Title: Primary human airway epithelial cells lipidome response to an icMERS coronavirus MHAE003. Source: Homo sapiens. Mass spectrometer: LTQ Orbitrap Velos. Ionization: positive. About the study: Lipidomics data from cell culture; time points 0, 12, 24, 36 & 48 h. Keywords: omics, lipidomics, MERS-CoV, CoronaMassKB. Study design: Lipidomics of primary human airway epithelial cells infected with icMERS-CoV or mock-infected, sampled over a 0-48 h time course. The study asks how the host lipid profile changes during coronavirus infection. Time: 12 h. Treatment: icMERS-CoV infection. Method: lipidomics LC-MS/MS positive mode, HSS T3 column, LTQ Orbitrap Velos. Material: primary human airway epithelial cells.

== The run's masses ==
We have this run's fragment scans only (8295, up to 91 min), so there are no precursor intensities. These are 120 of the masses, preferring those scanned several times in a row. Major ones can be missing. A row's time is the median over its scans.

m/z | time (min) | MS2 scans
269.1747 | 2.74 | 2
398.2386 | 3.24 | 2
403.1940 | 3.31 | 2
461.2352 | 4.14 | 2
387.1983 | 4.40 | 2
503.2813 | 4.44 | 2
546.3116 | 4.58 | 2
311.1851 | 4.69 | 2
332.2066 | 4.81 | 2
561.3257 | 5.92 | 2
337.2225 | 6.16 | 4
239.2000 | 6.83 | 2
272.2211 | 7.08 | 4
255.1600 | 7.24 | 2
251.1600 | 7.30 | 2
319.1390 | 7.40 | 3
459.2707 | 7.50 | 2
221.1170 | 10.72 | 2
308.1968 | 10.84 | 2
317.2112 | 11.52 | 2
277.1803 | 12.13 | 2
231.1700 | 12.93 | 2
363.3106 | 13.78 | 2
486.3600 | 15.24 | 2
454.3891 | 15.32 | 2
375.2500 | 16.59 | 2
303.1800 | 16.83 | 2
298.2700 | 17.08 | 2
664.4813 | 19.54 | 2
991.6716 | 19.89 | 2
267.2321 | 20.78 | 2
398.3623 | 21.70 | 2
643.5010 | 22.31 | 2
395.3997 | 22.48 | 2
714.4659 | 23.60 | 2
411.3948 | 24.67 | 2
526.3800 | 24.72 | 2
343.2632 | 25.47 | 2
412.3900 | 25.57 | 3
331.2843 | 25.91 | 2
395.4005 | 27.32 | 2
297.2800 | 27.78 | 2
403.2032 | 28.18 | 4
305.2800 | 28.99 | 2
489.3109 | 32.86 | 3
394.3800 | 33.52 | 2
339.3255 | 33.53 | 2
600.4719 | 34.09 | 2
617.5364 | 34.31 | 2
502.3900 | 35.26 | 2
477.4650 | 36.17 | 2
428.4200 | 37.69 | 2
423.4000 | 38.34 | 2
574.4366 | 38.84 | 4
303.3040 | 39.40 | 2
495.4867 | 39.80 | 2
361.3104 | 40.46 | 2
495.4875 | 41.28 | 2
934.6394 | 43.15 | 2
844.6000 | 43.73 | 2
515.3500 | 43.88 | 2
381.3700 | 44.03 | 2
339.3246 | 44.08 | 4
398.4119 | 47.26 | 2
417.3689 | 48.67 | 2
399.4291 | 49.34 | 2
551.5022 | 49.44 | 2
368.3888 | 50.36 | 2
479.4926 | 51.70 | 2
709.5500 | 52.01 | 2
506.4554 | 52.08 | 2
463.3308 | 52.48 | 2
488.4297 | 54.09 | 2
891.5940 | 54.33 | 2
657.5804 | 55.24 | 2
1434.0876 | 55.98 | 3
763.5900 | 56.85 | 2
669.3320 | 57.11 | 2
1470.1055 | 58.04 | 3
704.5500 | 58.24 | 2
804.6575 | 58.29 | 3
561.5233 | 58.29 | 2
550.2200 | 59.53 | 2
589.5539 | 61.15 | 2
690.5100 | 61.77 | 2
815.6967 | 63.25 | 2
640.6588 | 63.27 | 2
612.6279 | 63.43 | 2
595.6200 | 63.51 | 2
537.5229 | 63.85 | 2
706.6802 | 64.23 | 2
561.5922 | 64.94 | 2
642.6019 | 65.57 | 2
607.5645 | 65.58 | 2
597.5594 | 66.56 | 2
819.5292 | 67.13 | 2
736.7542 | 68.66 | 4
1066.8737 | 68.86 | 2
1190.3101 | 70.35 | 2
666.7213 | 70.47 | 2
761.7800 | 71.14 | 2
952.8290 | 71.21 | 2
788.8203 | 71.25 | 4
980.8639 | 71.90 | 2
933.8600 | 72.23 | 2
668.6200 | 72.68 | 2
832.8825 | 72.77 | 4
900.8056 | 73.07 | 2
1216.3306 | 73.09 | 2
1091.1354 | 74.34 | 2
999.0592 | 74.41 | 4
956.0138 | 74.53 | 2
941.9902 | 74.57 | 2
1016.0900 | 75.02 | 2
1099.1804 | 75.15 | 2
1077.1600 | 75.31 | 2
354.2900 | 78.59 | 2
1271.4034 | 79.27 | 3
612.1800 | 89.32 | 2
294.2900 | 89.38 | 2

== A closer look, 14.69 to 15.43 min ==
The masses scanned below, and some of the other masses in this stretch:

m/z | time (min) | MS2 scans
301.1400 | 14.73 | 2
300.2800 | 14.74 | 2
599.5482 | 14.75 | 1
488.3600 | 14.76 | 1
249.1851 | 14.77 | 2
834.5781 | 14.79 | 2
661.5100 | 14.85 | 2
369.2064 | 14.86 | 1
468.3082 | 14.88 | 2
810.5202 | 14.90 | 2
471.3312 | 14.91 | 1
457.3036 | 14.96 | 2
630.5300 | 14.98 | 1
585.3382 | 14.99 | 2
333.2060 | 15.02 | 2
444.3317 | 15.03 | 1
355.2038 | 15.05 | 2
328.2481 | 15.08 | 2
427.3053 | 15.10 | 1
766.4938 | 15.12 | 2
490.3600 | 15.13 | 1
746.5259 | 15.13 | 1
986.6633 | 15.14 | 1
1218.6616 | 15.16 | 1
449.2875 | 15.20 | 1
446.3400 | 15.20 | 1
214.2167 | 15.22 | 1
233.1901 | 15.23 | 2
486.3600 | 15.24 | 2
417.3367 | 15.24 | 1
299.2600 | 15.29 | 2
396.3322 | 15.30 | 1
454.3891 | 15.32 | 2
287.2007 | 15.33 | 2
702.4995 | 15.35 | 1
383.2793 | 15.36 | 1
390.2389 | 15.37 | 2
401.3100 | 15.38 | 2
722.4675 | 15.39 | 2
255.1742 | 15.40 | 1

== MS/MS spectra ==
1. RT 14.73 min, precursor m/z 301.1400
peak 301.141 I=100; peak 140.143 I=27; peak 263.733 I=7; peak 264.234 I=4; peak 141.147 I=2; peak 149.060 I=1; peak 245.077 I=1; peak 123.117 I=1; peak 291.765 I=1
Tentative composition C16H22NaO4+. A better scan would help confirm this.

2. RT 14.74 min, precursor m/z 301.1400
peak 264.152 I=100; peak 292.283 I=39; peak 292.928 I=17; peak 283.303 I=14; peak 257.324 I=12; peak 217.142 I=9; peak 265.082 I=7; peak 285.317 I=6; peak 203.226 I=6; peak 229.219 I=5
Tentative composition C16H22NaO4+. A better scan would help confirm this. Much of the strong signal is not assigned to this ion.

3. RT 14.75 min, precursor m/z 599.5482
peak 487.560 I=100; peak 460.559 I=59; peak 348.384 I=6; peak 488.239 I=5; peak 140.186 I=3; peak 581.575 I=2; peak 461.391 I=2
Composition C35H67N8+; not identified further. A better scan would help confirm this. Much of the strong signal is not assigned to this ion.

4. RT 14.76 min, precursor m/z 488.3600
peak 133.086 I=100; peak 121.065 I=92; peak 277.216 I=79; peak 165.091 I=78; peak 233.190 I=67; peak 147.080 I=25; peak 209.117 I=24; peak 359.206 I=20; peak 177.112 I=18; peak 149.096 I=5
Likely CC(C)(C)CC(C)(C)c1ccc(OCCOCCOCCOCCOCCOCCO)cc1 (C26H46O7, [M+NH4]+). Class: Benzene and substituted derivatives.
Structure candidates for C26H46O7 [M+NH4]+, most likely first:
0.72 CC(C)(C)CC(C)(C)c1ccc(OCCOCCOCCOCCOCCOCCO)cc1
0.28 something else
Peak assignments:
359.206: C18H31O7+ from *c1ccc(OCCOCCOCCOCCOCCOCCO)cc1
233.190: C16H25O+ from *CCOc1ccc(C(C)(C)CC(C)(C)C)cc1
209.117: C12H17O3+
165.091: C10H13O2+
149.096: C10H13O+
147.080: C10H11O+
121.065: C8H9O+

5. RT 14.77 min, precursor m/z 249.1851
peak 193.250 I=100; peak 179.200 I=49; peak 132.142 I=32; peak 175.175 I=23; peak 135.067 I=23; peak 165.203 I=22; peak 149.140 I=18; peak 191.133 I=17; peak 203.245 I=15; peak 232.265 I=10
Composition C16H25O2+; not identified further. A better scan would help confirm this. Much of the strong signal is not assigned to this ion.

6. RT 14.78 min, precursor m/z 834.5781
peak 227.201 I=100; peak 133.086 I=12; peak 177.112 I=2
Tentatively CCCCCCCCCCCC(=O)OCCOCCOCCOCCOCCOCCOCCOCCOCCOCCOCCOCCOCCOCCO or a related isomer (C40H80O16, [M+NH4]+).
Peak assignments:
227.201: C14H27O2+
133.086: C6H13O3+

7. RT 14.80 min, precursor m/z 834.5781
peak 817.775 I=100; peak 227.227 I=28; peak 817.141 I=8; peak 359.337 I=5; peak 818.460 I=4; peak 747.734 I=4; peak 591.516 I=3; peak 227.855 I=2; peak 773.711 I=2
Tentative composition C40H84NO16+. A better scan would help confirm this. Much of the strong signal is not assigned to this ion.

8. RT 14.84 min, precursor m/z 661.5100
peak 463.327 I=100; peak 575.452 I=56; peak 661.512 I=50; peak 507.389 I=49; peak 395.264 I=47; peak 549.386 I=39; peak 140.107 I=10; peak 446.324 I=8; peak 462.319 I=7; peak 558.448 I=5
Reads as inorganic or metal-containing ion. A better scan would help confirm this.

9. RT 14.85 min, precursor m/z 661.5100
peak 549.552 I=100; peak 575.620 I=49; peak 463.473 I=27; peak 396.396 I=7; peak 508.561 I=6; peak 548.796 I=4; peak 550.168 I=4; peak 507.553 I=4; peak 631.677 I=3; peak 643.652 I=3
Reads as inorganic or metal-containing ion.

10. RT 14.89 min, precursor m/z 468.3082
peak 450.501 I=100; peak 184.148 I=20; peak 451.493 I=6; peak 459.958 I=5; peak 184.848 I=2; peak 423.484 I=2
Composition C22H47NO7P+; not identified further. A better scan would help confirm this. Much of the strong signal is not assigned to this ion.

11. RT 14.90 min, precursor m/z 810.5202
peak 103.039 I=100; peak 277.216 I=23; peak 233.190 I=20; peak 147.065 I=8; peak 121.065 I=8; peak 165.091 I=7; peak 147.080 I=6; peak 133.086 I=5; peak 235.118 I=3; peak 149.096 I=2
Ion C40H76NO15+, likely [M+NH4]+ of C40H72O15; structure open. Class: Benzene and substituted derivatives.
Structure candidates for C40H72O15 [M+NH4]+, most likely first:
0.25 CCCCCCCCc1ccc(OCCOCCOCCOCCOCCOCCOCCOCCOCCOCCOCCOCCOCC(=O)O)cc1
0.13 CC(C)(C)CC(C)(C)c1ccc(OCCOCCOCCOCCOCCOCCOCCOCCOCCOCCOCCOCCOCC(=O)O)cc1 (in silico)
0.62 something else
Peak assignments:
277.216: C18H29O2+
233.190: C16H25O+
165.091: C10H13O2+
147.080: C10H11O+
147.065: C6H11O4+
133.086: C6H13O3+
121.065: C8H9O+
103.039: C4H7O3+

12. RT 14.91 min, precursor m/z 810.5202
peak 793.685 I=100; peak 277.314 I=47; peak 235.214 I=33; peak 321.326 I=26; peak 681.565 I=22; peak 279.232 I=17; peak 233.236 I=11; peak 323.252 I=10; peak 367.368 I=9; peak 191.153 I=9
Composition C40H76NO15+; not identified further. A better scan would help confirm this. Much of the strong signal is not assigned to this ion.

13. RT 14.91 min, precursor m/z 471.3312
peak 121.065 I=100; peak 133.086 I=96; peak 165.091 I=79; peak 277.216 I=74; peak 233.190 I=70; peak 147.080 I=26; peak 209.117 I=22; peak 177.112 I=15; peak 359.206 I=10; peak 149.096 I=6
[M+H]+ of C26H46O7; best candidate, uncertain: CC(C)(C)CC(C)(C)c1ccc(OCCOCCOCCOCCOCCOCCO)cc1. Class: Benzene and substituted derivatives.
Structure candidates for C26H46O7 [M+H]+, most likely first:
0.67 CC(C)(C)CC(C)(C)c1ccc(OCCOCCOCCOCCOCCOCCO)cc1
0.33 something else
Peak assignments:
359.206: C18H31O7+ (loss of C8H16)
277.216: C18H29O2+ (loss of C8H18O5)
233.190: C16H25O+
209.117: C12H17O3+
165.091: C10H13O2+
149.096: C10H13O+
147.080: C10H11O+
121.065: C8H9O+

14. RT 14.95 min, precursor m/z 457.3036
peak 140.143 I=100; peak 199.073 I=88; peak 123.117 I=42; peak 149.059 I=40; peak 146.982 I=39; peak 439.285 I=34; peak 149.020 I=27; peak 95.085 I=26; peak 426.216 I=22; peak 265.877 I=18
Small ions: 140.143 C9H18N+, 123.117 C9H15+, 95.085 C7H11+.

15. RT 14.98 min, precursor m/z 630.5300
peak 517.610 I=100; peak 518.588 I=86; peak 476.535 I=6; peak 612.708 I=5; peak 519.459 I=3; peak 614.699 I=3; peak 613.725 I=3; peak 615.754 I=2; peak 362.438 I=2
Reads as inorganic or metal-containing ion.

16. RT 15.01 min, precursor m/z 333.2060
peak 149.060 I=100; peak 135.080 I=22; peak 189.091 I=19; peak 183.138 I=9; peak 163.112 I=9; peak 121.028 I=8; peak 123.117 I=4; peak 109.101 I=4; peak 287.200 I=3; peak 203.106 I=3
Composition C20H29O4+; not identified further.
Peak assignments:
189.091: C12H13O2+ (loss of C8H16O2)
183.138: C11H19O2+ (loss of C9H10O2)
163.112: C11H15O+ (loss of C9H14O3)
149.060: C9H9O2+ (loss of C11H20O2)
135.080: C9H11O+ (loss of C11H18O3)
123.117: C9H15+
121.028: C7H5O2+

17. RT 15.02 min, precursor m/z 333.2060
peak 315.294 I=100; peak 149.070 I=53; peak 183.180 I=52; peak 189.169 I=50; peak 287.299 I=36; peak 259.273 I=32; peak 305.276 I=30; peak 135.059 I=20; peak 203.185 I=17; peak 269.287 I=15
Composition C20H29O4+; not identified further. A better scan would help confirm this. Much of the strong signal is not assigned to this ion.

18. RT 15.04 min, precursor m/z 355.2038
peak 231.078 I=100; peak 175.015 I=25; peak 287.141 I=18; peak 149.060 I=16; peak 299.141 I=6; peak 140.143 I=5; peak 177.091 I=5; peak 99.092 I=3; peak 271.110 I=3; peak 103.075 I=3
Tentative composition C19H32O4P+.
Peak assignments:
299.141: C15H24O4P+ (loss of C4H8)
287.141: C14H24O4P+ (loss of C5H8)
231.078: C10H16O4P+ (loss of C9H16)
175.015: C6H8O4P+ (loss of C13H24)

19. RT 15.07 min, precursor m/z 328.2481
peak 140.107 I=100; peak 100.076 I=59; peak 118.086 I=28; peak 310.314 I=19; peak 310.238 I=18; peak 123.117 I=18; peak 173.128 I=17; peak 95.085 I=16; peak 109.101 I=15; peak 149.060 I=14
Tentative composition C18H34NO4+.
Peak assignments:
310.238: C18H32NO3+ (loss of H2O)
149.060: C9H9O2+
140.107: C8H14NO+ (loss of C10H20O3)
123.117: C9H15+
118.086: C5H12NO2+
109.101: C8H13+
100.076: C5H10NO+
95.085: C7H11+

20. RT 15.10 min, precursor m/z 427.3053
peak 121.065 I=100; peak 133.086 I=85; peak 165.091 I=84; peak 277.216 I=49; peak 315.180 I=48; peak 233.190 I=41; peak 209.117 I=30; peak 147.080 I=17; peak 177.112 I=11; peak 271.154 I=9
[M+H]+ of C24H42O6; best candidate, uncertain: CC(C)(C)CC(C)(C)c1ccc(OCCOCCOCCOCCOCCO)cc1. Class: Benzene and substituted derivatives.
Structure candidates for C24H42O6 [M+H]+, most likely first:
0.69 CC(C)(C)CC(C)(C)c1ccc(OCCOCCOCCOCCOCCO)cc1
0.04 CCCCCC(C)(C)c1ccc(OCCOCCOCCOCCOCCO)cc1
0.27 something else
Peak assignments:
315.180: C16H27O6+ (loss of C8H16)
277.216: C18H29O2+ (loss of C6H14O4)
271.154: C14H23O5+ (loss of C10H20O)
233.190: C16H25O+ (loss of C8H18O5)
209.117: C12H17O3+
165.091: C10H13O2+
147.080: C10H11O+
121.065: C8H9O+

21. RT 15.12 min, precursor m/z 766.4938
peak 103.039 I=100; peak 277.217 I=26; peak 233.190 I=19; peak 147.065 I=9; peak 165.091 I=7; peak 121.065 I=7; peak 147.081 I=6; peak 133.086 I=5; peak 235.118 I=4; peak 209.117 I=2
Ion C38H72NO14+, likely [M+NH4]+ of C38H68O14; structure open.
Structure candidates for C38H68O14 [M+NH4]+, most likely first:
0.20 CCCCCCCCc1ccc(OCCOCCOCCOCCOCCOCCOCCOCCOCCOCCOCCOCC(=O)O)cc1
0.13 CC(C)(C)CC(C)(C)c1ccc(OCCOCCOCCOCCOCCOCCOCCOCCOCCOCCOCCOCC(=O)O)cc1 (in silico)
0.67 something else
Peak assignments:
277.217: C18H29O2+
233.190: C16H25O+
165.091: C10H13O2+
147.081: C10H11O+
147.065: C6H11O4+
133.086: C6H13O3+
121.065: C8H9O+
103.039: C4H7O3+

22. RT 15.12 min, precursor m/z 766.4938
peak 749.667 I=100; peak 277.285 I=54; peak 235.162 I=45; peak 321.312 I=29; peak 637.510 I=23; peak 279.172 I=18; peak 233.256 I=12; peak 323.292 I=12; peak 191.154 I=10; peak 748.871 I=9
Composition C38H72NO14+; not identified further. A better scan would help confirm this. Much of the strong signal is not assigned to this ion.

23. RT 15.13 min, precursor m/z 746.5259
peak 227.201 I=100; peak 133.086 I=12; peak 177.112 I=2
Tentatively CCCCCCCCCCCC(=O)OCCOCCOCCOCCOCCOCCOCCOCCOCCOCCOCCOCCO or a related isomer (C36H72O14, [M+NH4]+). Class: Fatty Acyls.
Peak assignments:
227.201: C14H27O2+
133.086: C6H13O3+

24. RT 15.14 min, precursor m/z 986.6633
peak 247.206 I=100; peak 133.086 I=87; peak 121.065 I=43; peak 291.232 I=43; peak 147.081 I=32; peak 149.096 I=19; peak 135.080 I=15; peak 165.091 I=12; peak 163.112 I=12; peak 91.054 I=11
[M+NH4]+ of C49H92O18; best candidate, uncertain: CCCCCCCCCc1ccc(OCCOCCOCCOCCOCCOCCOCCOCCOCCOCCOCCOCCOCCOCCOCCOCCOCCO)cc1.
Structure candidates for C49H92O18 [M+NH4]+, most likely first:
0.59 CCCCCCCCCc1ccc(OCCOCCOCCOCCOCCOCCOCCOCCOCCOCCOCCOCCOCCOCCOCCOCCOCCO)cc1
0.41 something else
Peak assignments:
291.232: C19H31O2+
247.206: C17H27O+
165.091: C10H13O2+
163.112: C11H15O+
149.096: C10H13O+
147.081: C10H11O+
135.080: C9H11O+
133.086: C6H13O3+
121.065: C8H9O+
91.054: C7H7+

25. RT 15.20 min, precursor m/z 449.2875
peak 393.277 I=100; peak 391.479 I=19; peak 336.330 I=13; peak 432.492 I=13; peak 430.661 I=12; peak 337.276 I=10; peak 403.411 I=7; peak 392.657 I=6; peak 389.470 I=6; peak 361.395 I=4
Composition C24H42NaO6+; not identified further. This ion alone may not settle the call.

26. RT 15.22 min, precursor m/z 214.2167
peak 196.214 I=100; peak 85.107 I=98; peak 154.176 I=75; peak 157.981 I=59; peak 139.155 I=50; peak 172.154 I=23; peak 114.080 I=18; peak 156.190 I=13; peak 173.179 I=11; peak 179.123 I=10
Tentative composition C13H28NO+. A better scan would help confirm this. Much of the strong signal is not assigned to this ion.

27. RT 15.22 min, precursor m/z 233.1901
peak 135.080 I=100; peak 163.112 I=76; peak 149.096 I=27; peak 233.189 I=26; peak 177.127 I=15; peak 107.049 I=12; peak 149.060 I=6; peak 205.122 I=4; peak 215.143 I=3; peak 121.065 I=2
Composition C16H25O+; not identified further.
Structure candidates for C16H24O [M+H]+, most likely first:
0.06 6-ethoxy-1,1,4,4-tetramethyl-2,3-dihydronaphthalene, CCOc1ccc2c(c1)C(C)(C)CCC2(C)C
0.05 3-ethyl-5,5,8,8-tetramethyl-6,7-dihydronaphthalen-2-ol, CCc1cc2c(cc1O)C(C)(C)CCC2(C)C
0.89 something else
Peak assignments:
233.189: C16H25O+ precursor
177.127: C12H17O+ (loss of C4H8)
163.112: C11H15O+ (loss of C5H10)
149.096: C10H13O+ (loss of C6H12)
135.080: C9H11O+ (loss of C7H14)
107.049: C7H7O+ (loss of C9H18)

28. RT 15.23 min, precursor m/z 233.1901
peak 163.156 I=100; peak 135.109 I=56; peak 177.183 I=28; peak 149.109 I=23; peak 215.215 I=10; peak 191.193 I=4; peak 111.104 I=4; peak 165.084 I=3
Composition C16H25O+; not identified further. A better scan would help confirm this. Much of the strong signal is not assigned to this ion.

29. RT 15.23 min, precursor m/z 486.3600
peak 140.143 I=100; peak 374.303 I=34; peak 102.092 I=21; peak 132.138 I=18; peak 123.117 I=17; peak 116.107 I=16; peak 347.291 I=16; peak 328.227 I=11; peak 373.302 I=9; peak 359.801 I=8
Small ions: 140.143 C9H18N+, 132.138 C7H18NO+, 123.117 C9H15+, 102.092 C5H12NO+.

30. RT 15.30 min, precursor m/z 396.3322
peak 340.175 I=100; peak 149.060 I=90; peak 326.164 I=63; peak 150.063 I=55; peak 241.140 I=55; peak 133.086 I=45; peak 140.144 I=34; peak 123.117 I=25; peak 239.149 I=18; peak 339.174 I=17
Tentative composition C20H46NO6+. A better scan would help confirm this.

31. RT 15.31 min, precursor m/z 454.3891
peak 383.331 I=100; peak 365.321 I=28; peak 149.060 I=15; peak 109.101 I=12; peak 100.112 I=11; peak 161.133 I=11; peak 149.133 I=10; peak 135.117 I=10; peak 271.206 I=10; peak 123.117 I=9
Ion C27H52NO4+, likely [M+NH4]+ of C27H48O4; structure open. Class: Steroids and steroid derivatives. A better scan would help confirm this.
Peak assignments:
383.331: C27H43O+
365.321: C27H41+
161.133: C12H17+
149.133: C11H17+
149.060: C9H9O2+
135.117: C10H15+
123.117: C9H15+
109.101: C8H13+

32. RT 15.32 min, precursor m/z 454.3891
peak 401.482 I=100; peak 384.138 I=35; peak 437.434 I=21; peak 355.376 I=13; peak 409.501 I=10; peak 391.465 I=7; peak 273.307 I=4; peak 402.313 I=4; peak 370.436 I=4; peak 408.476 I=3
Composition C27H52NO4+; not identified further. A better scan would help confirm this. Much of the strong signal is not assigned to this ion.

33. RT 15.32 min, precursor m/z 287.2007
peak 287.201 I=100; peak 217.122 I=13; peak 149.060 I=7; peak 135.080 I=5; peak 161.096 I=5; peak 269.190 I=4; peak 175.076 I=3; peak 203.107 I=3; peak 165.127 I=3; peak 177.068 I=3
Composition C19H27O2+; not identified further.
Peak assignments:
287.201: C19H27O2+ precursor
269.190: C19H25O+ (loss of H2O)
217.122: C14H17O2+ (loss of C5H10)
203.107: C13H15O2+ (loss of C6H12)
175.076: C11H11O2+ (loss of C8H16)
165.127: C11H17O+ (loss of C8H10O)
161.096: C11H13O+ (loss of C8H14O)
149.060: C9H9O2+ (loss of C10H18)
135.080: C9H11O+ (loss of C10H16O)

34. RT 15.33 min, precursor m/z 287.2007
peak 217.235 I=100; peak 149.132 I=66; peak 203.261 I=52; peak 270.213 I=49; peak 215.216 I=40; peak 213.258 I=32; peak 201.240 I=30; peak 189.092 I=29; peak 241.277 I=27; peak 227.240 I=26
Composition C19H27O2+; not identified further. A better scan would help confirm this. Much of the strong signal is not assigned to this ion.

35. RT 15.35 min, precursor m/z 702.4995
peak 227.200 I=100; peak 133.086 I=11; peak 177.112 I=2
[M+NH4]+ of C34H68O13; probably CCCCCCCCCCCC(=O)OCCOCCOCCOCCOCCOCCOCCOCCOCCOCCOCCO or a near isomer. Class: Fatty Acyls.
Peak assignments:
227.200: C14H27O2+
133.086: C6H13O3+

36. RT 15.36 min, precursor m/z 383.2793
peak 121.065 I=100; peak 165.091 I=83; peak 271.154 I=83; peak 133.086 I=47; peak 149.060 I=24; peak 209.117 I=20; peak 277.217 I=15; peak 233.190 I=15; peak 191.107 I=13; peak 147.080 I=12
Likely Triton X-45(n=4), CC(C)(C)CC(C)(C)c1ccc(OCCOCCOCCOCCO)cc1 (C22H38O5, [M+H]+). Class: Benzene and substituted derivatives.
Structure candidates for C22H38O5 [M+H]+, most likely first:
0.75 Triton X-45(n=4), CC(C)(C)CC(C)(C)c1ccc(OCCOCCOCCOCCO)cc1
0.25 something else
Peak assignments:
277.217: C18H29O2+ from *CCOCCOc1ccc(C(C)(C)CC(C)(C)C)cc1
271.154: C14H23O5+ from *c1ccc(OCCOCCOCCOCCO)cc1
233.190: C16H25O+ from *CCOc1ccc(C(C)(C)CC(C)(C)C)cc1
209.117: C12H17O3+ (loss of C10H22O2)
191.107: C12H15O2+
165.091: C10H13O2+
149.060: C9H9O2+
147.080: C10H11O+
121.065: C8H9O+

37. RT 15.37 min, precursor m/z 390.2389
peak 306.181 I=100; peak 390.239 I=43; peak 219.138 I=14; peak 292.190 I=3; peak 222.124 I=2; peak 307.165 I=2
Ion C21H32N3O4+, likely [M+H]+ of C21H31N3O4; structure open.
Peak assignments:
390.239: C21H32N3O4+ precursor
306.181: C16H24N3O3+ (loss of C5H8O)
219.138: C14H19O2+ (loss of C7H13N3O2)

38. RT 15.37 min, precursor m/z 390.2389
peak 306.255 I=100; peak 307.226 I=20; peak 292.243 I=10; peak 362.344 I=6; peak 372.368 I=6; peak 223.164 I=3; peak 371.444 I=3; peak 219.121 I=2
Ion C21H32N3O4+, likely [M+H]+ of C21H31N3O4; structure open. A better scan would help confirm this.
Peak assignments:
306.255: C18H32N3O+ (loss of C3O3)

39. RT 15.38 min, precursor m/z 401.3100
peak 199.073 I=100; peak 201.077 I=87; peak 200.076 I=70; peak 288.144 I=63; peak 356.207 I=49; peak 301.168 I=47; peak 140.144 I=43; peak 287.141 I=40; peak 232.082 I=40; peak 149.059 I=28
Small ions: 140.144 C9H18N+.

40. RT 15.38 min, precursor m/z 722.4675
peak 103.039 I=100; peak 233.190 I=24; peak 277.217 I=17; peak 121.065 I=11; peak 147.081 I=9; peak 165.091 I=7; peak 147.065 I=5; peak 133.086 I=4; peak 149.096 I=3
[M+NH4]+ of C36H64O13; best candidate, uncertain: CC(C)(C)CC(C)(C)c1ccc(OCCOCCOCCOCCOCCOCCOCCOCCOCCOCCOCC(=O)O)cc1.
Structure candidates for C36H64O13 [M+NH4]+, most likely first:
0.54 CC(C)(C)CC(C)(C)c1ccc(OCCOCCOCCOCCOCCOCCOCCOCCOCCOCCOCC(=O)O)cc1
0.14 CCCCCCCCc1ccc(OCCOCCOCCOCCOCCOCCOCCOCCOCCOCCOCC(=O)O)cc1
0.32 something else
Peak assignments:
277.217: C18H29O2+
233.190: C16H25O+
165.091: C10H13O2+
147.081: C10H11O+
147.065: C6H11O4+
121.065: C8H9O+
103.039: C4H7O3+

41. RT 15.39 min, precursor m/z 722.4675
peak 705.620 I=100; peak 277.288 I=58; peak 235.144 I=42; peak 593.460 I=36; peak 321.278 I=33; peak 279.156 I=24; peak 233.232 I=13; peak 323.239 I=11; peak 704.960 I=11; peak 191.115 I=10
Composition C36H68NO13+; not identified further. A better scan would help confirm this. Much of the strong signal is not assigned to this ion.

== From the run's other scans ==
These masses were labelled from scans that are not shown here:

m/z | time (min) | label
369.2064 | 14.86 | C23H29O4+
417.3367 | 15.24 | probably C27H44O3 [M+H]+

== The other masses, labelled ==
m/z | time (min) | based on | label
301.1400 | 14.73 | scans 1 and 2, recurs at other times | tentatively C16H22NaO4+ (perhaps background, or a peak's tail)
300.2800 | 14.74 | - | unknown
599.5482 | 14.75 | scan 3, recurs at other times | probably C35H67N8+ (the spectrum may be mixed) (perhaps background, or a peak's tail)
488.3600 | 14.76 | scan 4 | likely CC(C)(C)CC(C)(C)c1ccc(OCCOCCOCCOCCOCCOCCO)cc1, C26H46O7 [M+NH4]+, usually a lab contaminant
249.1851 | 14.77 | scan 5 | probably C16H25O2+ (the spectrum may be mixed)
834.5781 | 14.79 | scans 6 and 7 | tentatively CCCCCCCCCCCC(=O)OCCOCCOCCOCCOCCOCCOCCOCCOCCOCCOCCOCCOCCOCCO or an isomer, C40H80O16 [M+NH4]+, usually a lab contaminant
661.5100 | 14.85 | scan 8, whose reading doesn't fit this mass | unknown
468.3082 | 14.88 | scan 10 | probably C22H47NO7P+ (the spectrum may be mixed)
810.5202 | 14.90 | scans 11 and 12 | probably C40H72O15 [M+NH4]+
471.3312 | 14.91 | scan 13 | tentatively CC(C)(C)CC(C)(C)c1ccc(OCCOCCOCCOCCOCCOCCO)cc1, C26H46O7 [M+H]+, usually a lab contaminant
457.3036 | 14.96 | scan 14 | unknown
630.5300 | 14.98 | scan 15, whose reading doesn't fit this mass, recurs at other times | unknown (perhaps background, or a peak's tail)
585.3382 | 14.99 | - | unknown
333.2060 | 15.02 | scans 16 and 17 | C20H29O4+
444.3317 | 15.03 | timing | probably [M+NH4]+ of the molecule that gives 427.3053 (tentatively CC(C)(C)CC(C)(C)c1ccc(OCCOCCOCCOCCOCCO)cc1), usually a lab contaminant
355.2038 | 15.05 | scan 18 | tentatively C19H32O4P+
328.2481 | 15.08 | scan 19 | tentatively C18H34NO4+
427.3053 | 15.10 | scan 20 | tentatively CC(C)(C)CC(C)(C)c1ccc(OCCOCCOCCOCCOCCO)cc1, C24H42O6 [M+H]+, usually a lab contaminant
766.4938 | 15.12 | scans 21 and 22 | probably C38H68O14 [M+NH4]+
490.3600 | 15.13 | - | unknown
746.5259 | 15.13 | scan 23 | tentatively CCCCCCCCCCCC(=O)OCCOCCOCCOCCOCCOCCOCCOCCOCCOCCOCCOCCO or an isomer, C36H72O14 [M+NH4]+, usually a lab contaminant
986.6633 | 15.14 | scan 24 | tentatively CCCCCCCCCc1ccc(OCCOCCOCCOCCOCCOCCOCCOCCOCCOCCOCCOCCOCCOCCOCCOCCOCCO)cc1, C49H92O18 [M+NH4]+, usually a lab contaminant
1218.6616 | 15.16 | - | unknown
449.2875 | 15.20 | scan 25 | probably C24H42NaO6+
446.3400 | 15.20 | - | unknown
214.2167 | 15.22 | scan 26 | tentatively C13H28NO+ (the spectrum may be mixed)
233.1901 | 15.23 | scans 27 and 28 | C16H25O+
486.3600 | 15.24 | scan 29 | unknown
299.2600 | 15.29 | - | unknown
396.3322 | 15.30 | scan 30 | tentatively C20H46NO6+
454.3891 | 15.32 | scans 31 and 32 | probably C27H48O4 [M+NH4]+
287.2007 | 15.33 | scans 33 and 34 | C19H27O2+
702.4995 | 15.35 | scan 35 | likely CCCCCCCCCCCC(=O)OCCOCCOCCOCCOCCOCCOCCOCCOCCOCCOCCO or an isomer, C34H68O13 [M+NH4]+, usually a lab contaminant
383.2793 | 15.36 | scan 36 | likely Triton X-45(n=4), C22H38O5 [M+H]+, usually a lab contaminant
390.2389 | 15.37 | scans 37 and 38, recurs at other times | probably C21H31N3O4 [M+H]+ (perhaps background, or a peak's tail)
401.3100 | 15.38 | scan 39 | unknown
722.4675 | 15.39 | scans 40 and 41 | tentatively CC(C)(C)CC(C)(C)c1ccc(OCCOCCOCCOCCOCCOCCOCCOCCOCCOCCOCC(=O)O)cc1, C36H64O13 [M+NH4]+, usually a lab contaminant
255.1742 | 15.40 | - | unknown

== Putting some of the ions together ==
- At 15.10 min, 2 masses probably come from one molecule, tentatively CC(C)(C)CC(C)(C)c1ccc(OCCOCCOCCOCCOCCO)cc1 (C24H42O6), usually a lab contaminant: 427.3053 [M+H]+ and 444.3317 [M+NH4]+.